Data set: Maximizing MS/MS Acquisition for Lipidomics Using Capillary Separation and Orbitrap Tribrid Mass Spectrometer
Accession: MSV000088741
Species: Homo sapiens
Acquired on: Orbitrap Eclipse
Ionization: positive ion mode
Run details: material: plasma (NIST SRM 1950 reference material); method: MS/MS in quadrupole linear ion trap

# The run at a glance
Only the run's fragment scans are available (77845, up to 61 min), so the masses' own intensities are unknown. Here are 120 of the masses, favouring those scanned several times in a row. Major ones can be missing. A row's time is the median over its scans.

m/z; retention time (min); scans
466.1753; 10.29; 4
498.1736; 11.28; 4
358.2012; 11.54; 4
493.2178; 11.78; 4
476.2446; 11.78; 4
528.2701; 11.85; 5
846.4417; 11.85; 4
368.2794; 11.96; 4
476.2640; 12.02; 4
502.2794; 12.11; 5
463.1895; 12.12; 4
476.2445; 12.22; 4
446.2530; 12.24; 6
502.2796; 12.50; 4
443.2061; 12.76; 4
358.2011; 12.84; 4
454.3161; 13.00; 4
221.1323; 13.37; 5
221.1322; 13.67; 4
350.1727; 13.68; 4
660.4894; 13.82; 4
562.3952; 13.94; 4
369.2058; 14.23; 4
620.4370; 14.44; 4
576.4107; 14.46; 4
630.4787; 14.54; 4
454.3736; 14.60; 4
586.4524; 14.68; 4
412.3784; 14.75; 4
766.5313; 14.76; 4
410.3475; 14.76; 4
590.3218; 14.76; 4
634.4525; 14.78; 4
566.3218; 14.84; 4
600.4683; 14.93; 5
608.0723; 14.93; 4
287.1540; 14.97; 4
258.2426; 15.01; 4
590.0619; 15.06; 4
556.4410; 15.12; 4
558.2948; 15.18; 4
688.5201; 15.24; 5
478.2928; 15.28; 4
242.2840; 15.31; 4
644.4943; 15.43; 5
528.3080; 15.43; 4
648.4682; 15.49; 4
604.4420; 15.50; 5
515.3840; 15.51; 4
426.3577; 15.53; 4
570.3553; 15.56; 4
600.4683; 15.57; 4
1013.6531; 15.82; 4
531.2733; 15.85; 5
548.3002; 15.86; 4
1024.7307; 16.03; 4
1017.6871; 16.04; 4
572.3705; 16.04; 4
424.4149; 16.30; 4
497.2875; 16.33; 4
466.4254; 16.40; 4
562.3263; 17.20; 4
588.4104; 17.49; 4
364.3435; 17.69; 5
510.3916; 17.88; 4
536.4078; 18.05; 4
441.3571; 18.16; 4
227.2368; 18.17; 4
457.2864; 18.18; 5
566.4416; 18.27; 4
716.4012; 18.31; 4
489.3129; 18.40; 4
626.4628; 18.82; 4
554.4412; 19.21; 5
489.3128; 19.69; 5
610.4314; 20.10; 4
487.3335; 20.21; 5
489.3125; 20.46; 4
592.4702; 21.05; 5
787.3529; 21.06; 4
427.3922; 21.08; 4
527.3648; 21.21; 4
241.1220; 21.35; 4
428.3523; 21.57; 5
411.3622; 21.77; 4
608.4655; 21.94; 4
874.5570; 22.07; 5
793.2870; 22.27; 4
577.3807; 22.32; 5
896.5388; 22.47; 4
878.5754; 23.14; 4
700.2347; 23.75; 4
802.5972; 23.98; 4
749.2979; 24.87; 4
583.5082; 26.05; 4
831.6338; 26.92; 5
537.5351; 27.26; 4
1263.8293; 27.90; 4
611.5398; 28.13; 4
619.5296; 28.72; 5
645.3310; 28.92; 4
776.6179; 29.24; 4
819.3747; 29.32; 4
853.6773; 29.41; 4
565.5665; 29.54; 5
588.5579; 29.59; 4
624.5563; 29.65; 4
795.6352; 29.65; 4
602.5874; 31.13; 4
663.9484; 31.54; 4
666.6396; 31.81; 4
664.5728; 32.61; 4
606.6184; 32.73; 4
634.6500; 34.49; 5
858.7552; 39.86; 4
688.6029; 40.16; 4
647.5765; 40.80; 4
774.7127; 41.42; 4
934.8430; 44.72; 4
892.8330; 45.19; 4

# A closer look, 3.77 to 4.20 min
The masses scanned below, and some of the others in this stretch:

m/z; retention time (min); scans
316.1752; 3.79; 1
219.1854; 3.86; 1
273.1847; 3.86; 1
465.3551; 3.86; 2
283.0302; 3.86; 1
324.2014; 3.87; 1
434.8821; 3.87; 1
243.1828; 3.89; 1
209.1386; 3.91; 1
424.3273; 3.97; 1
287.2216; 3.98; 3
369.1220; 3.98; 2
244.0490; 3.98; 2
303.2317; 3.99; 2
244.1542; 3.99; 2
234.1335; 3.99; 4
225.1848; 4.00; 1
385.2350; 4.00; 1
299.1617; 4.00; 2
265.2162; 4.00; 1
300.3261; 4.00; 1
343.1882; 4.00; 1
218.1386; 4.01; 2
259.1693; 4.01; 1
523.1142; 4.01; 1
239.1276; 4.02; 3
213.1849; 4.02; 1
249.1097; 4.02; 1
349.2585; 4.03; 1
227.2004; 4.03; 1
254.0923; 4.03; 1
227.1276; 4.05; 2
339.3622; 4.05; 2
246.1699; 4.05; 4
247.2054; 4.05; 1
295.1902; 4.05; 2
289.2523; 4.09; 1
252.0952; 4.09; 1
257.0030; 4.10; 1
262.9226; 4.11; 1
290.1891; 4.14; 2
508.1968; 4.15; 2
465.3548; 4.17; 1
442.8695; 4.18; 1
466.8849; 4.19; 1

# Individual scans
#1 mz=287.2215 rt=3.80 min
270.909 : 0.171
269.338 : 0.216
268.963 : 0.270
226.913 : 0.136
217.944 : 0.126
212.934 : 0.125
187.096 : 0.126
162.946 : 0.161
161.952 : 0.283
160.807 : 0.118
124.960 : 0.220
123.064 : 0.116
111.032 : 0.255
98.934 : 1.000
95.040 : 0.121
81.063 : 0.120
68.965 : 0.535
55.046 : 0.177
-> Tentative composition C16H31O4+. Some main peaks are unassigned, so the spectrum may be mixed.

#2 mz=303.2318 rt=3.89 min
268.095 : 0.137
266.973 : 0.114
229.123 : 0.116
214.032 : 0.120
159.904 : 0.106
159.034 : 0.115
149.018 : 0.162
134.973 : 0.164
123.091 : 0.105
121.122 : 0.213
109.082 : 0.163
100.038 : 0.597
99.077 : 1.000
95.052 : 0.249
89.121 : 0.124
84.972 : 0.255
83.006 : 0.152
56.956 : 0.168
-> Tentative composition C20H31O2+. Some main peaks are unassigned, so the spectrum may be mixed.

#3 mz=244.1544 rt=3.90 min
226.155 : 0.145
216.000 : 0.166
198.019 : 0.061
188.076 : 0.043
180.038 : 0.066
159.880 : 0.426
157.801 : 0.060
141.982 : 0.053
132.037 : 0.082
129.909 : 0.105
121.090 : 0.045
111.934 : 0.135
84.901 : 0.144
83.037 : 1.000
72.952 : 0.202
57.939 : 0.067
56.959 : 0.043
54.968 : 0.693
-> Tentative composition C12H22NO4+. Some main peaks are unassigned, so the spectrum may be mixed.

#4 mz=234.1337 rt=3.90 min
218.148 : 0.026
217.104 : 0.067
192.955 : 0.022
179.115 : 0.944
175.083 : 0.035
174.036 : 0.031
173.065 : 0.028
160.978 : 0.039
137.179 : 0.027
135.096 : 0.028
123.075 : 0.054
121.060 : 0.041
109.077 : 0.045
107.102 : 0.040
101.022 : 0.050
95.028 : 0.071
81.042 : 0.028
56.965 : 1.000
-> Tentative composition C10H20NO5+. Some main peaks are unassigned, so the spectrum may be mixed.

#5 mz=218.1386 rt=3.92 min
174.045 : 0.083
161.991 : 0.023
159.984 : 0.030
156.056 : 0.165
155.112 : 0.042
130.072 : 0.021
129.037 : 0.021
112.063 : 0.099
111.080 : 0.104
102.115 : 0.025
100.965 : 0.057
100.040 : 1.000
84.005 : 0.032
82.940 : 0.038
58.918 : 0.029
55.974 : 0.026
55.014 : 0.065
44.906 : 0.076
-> Tentative composition C10H20NO4+.

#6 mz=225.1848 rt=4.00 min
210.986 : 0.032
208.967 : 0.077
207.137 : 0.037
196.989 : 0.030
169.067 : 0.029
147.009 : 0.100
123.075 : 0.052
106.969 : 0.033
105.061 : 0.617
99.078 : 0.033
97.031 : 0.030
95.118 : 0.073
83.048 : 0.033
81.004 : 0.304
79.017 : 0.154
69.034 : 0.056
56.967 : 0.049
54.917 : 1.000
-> The ion is C14H25O2+. A better scan would help confirm this.

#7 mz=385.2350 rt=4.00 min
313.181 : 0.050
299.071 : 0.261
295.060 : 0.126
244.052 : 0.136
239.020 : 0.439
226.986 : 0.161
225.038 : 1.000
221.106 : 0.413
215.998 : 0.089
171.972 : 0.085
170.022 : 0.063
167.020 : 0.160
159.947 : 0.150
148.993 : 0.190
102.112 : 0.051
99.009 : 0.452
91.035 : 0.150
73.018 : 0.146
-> The ion is C22H34NaO4+. Another ion of the same compound would help confirm this. Some main peaks are unassigned, so the spectrum may be mixed.

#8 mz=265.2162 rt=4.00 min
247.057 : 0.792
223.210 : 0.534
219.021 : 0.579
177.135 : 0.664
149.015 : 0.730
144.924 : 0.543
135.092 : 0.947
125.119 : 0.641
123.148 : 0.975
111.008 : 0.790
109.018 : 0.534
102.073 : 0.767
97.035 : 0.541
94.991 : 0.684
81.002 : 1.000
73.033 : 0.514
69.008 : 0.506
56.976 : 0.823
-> Not annotated.

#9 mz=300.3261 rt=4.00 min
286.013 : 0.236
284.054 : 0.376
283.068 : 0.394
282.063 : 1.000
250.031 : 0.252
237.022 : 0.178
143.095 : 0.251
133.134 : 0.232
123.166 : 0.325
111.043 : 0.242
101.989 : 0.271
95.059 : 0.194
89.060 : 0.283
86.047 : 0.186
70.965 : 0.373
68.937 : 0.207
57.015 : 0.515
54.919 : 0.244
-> Not annotated.

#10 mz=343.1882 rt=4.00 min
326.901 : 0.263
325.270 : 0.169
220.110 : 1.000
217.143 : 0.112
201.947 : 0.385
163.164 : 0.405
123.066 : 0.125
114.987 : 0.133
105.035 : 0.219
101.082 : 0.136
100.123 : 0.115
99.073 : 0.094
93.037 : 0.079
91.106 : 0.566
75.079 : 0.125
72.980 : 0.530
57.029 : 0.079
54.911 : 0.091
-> Unknown.

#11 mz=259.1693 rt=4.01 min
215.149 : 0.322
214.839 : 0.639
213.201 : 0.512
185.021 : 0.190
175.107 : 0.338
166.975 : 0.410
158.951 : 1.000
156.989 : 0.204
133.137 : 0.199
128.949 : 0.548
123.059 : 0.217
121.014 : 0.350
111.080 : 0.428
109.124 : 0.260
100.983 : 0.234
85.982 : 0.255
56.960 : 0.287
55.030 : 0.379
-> Unknown.

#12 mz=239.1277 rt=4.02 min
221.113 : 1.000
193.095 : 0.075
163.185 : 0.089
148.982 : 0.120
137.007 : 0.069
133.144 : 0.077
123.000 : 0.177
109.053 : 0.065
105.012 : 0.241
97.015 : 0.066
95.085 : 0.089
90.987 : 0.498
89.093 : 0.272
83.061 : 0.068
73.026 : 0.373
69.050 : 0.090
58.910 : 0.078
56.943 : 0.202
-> Unassigned.

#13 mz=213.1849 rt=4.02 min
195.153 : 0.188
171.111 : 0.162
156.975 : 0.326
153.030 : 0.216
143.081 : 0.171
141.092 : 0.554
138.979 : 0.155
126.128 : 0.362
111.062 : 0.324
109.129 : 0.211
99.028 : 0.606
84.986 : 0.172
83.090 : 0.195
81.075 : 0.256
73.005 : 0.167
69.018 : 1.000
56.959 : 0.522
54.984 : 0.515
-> Tentative composition C13H25O2+. Some main peaks are unassigned, so the spectrum may be mixed.

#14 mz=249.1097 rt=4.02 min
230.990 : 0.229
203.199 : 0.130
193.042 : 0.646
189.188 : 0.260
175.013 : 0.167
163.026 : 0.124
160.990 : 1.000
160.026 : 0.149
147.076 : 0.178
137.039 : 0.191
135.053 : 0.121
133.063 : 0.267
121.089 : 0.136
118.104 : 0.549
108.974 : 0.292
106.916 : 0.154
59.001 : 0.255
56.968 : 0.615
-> Tentative composition C12H18NaO4+. Some main peaks are unassigned, so the spectrum may be mixed.

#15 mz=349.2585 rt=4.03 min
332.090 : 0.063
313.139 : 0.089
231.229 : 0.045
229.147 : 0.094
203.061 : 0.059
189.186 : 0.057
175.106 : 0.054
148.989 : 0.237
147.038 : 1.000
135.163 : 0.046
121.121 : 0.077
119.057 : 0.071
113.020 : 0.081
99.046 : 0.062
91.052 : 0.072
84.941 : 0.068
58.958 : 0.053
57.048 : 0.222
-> Tentative composition C18H37O6+. A better scan would help confirm this. Some main peaks are unassigned, so the spectrum may be mixed.

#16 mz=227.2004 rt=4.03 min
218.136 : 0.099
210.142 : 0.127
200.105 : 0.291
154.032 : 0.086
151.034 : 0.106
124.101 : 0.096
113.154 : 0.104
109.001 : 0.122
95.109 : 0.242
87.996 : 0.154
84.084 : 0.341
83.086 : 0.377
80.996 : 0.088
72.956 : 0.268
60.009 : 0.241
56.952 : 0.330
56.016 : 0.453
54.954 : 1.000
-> Tentative composition C14H27O2+. Some main peaks are unassigned, so the spectrum may be mixed.

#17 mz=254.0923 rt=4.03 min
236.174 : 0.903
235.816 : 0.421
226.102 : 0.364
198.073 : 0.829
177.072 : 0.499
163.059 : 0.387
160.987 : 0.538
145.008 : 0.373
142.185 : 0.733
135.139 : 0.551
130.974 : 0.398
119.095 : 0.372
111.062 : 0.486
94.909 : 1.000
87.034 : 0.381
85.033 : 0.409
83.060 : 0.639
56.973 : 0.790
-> Unassigned.

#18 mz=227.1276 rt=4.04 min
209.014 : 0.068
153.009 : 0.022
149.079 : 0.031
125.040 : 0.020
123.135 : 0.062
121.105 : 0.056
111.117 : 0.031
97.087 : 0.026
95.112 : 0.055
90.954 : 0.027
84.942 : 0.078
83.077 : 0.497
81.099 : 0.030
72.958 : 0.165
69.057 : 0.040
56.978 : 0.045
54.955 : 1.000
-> The ion is C12H19O4+. A better scan would help confirm this. Some main peaks are unassigned, so the spectrum may be mixed.

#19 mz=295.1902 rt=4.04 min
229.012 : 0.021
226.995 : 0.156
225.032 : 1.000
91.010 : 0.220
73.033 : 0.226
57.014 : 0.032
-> Likely siloxane background ion. A better scan would help confirm this.

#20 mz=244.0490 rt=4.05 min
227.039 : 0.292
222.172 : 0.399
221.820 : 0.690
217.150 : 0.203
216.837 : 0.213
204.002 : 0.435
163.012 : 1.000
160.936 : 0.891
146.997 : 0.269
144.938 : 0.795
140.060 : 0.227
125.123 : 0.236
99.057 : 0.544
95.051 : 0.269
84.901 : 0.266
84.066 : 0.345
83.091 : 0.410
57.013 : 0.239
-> Unknown.

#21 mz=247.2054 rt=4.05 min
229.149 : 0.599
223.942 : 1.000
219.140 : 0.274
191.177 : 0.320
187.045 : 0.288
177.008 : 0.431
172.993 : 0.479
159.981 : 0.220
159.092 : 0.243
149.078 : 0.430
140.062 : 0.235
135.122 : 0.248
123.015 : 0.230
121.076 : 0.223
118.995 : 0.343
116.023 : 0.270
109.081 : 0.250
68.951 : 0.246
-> Unassigned.

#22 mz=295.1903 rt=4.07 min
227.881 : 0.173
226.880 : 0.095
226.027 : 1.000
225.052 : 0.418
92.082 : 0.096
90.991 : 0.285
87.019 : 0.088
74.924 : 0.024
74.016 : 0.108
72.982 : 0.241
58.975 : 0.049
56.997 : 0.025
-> Likely siloxane background ion. A better scan would help confirm this.

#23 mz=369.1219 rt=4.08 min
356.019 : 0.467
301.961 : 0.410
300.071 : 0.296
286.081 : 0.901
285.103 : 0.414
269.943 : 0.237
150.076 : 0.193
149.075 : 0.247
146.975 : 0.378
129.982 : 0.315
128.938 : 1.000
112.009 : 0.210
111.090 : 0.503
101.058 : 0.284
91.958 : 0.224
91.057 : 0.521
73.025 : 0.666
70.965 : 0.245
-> No annotation.

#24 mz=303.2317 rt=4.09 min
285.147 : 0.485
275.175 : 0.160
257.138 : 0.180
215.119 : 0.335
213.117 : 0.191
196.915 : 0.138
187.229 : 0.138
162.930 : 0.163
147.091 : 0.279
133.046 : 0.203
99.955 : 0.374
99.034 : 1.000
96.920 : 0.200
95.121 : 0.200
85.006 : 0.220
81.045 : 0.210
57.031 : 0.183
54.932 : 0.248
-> Tentative composition C20H31O2+. Some main peaks are unassigned, so the spectrum may be mixed.

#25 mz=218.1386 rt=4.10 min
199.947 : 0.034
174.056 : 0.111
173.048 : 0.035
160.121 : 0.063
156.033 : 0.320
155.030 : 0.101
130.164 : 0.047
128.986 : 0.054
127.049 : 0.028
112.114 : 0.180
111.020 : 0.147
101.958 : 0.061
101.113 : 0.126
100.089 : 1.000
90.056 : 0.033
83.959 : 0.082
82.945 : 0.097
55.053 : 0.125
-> Tentative composition C10H20NO4+.

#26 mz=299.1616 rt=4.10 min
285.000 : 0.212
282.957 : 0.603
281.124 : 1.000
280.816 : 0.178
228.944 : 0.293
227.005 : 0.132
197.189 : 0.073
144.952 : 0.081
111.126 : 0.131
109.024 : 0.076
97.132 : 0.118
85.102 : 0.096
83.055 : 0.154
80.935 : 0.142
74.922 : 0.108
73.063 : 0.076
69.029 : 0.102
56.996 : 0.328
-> Tentative composition C17H24NaO3+. Another ion of the same compound would help confirm this.

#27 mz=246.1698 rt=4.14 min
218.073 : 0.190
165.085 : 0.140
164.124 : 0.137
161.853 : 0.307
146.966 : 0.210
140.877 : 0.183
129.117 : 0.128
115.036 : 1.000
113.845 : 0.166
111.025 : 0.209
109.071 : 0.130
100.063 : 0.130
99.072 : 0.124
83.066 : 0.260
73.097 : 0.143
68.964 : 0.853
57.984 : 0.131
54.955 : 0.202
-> Tentative composition C12H24NO4+. Some main peaks are unassigned, so the spectrum may be mixed.

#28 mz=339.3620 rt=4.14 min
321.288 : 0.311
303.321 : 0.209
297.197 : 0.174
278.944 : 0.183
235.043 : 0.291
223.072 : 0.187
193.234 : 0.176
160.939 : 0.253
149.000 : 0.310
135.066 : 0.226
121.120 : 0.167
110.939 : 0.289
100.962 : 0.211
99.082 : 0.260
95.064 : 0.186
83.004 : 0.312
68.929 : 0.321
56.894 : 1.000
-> Unknown.

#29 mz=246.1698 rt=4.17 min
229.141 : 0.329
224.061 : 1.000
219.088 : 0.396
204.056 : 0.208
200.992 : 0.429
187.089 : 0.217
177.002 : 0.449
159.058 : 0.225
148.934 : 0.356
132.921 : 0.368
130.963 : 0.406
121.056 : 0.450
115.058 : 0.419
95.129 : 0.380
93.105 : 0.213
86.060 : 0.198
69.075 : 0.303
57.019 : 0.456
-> Tentative composition C12H24NO4+. Some main peaks are unassigned, so the spectrum may be mixed.

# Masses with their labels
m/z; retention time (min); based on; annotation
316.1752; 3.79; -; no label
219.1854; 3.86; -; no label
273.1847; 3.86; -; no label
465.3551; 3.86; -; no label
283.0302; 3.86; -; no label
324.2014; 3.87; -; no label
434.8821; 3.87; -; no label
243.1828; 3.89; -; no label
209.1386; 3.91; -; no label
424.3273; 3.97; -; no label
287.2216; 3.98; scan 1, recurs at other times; tentatively C16H31O4+ (the spectrum may be mixed) (perhaps background, or a peak's tail)
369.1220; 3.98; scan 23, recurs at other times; no label (perhaps background, or a peak's tail)
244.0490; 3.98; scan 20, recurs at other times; no label (perhaps background, or a peak's tail)
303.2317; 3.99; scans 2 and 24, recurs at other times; tentatively C20H31O2+ (the spectrum may be mixed) (perhaps background, or a peak's tail)
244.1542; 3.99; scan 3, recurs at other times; tentatively C12H22NO4+ (the spectrum may be mixed) (perhaps background, or a peak's tail)
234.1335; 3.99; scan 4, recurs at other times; tentatively C10H20NO5+ (the spectrum may be mixed) (perhaps background, or a peak's tail)
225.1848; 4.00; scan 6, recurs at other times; probably C14H25O2+ (perhaps background, or a peak's tail)
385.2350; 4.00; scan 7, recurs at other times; probably C22H34NaO4+ (the spectrum may be mixed) (perhaps background, or a peak's tail)
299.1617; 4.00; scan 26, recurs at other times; tentatively C17H24NaO3+ (perhaps background, or a peak's tail)
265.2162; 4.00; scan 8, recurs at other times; no label (perhaps background, or a peak's tail)
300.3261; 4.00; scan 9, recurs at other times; no label (perhaps background, or a peak's tail)
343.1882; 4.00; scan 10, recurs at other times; no label (perhaps background, or a peak's tail)
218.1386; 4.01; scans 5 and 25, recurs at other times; tentatively C10H20NO4+ (perhaps background, or a peak's tail)
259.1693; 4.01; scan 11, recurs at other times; no label (perhaps background, or a peak's tail)
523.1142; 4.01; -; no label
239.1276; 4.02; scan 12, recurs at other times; no label (perhaps background, or a peak's tail)
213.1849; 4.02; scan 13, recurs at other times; tentatively C13H25O2+ (the spectrum may be mixed) (perhaps background, or a peak's tail)
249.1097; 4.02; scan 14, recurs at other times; tentatively C12H18NaO4+ (the spectrum may be mixed) (perhaps background, or a peak's tail)
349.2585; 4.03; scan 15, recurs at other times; tentatively C18H37O6+ (the spectrum may be mixed) (perhaps background, or a peak's tail)
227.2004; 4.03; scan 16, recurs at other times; tentatively C14H27O2+ (the spectrum may be mixed) (perhaps background, or a peak's tail)
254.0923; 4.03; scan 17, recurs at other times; no label (perhaps background, or a peak's tail)
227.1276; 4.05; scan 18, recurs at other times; probably C12H19O4+ (the spectrum may be mixed) (perhaps background, or a peak's tail)
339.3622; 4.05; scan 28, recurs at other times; no label (perhaps background, or a peak's tail)
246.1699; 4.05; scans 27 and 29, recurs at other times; tentatively C12H24NO4+ (the spectrum may be mixed) (perhaps background, or a peak's tail)
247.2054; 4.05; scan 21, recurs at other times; no label (perhaps background, or a peak's tail)
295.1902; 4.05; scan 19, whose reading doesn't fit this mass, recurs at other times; no label (perhaps background, or a peak's tail)
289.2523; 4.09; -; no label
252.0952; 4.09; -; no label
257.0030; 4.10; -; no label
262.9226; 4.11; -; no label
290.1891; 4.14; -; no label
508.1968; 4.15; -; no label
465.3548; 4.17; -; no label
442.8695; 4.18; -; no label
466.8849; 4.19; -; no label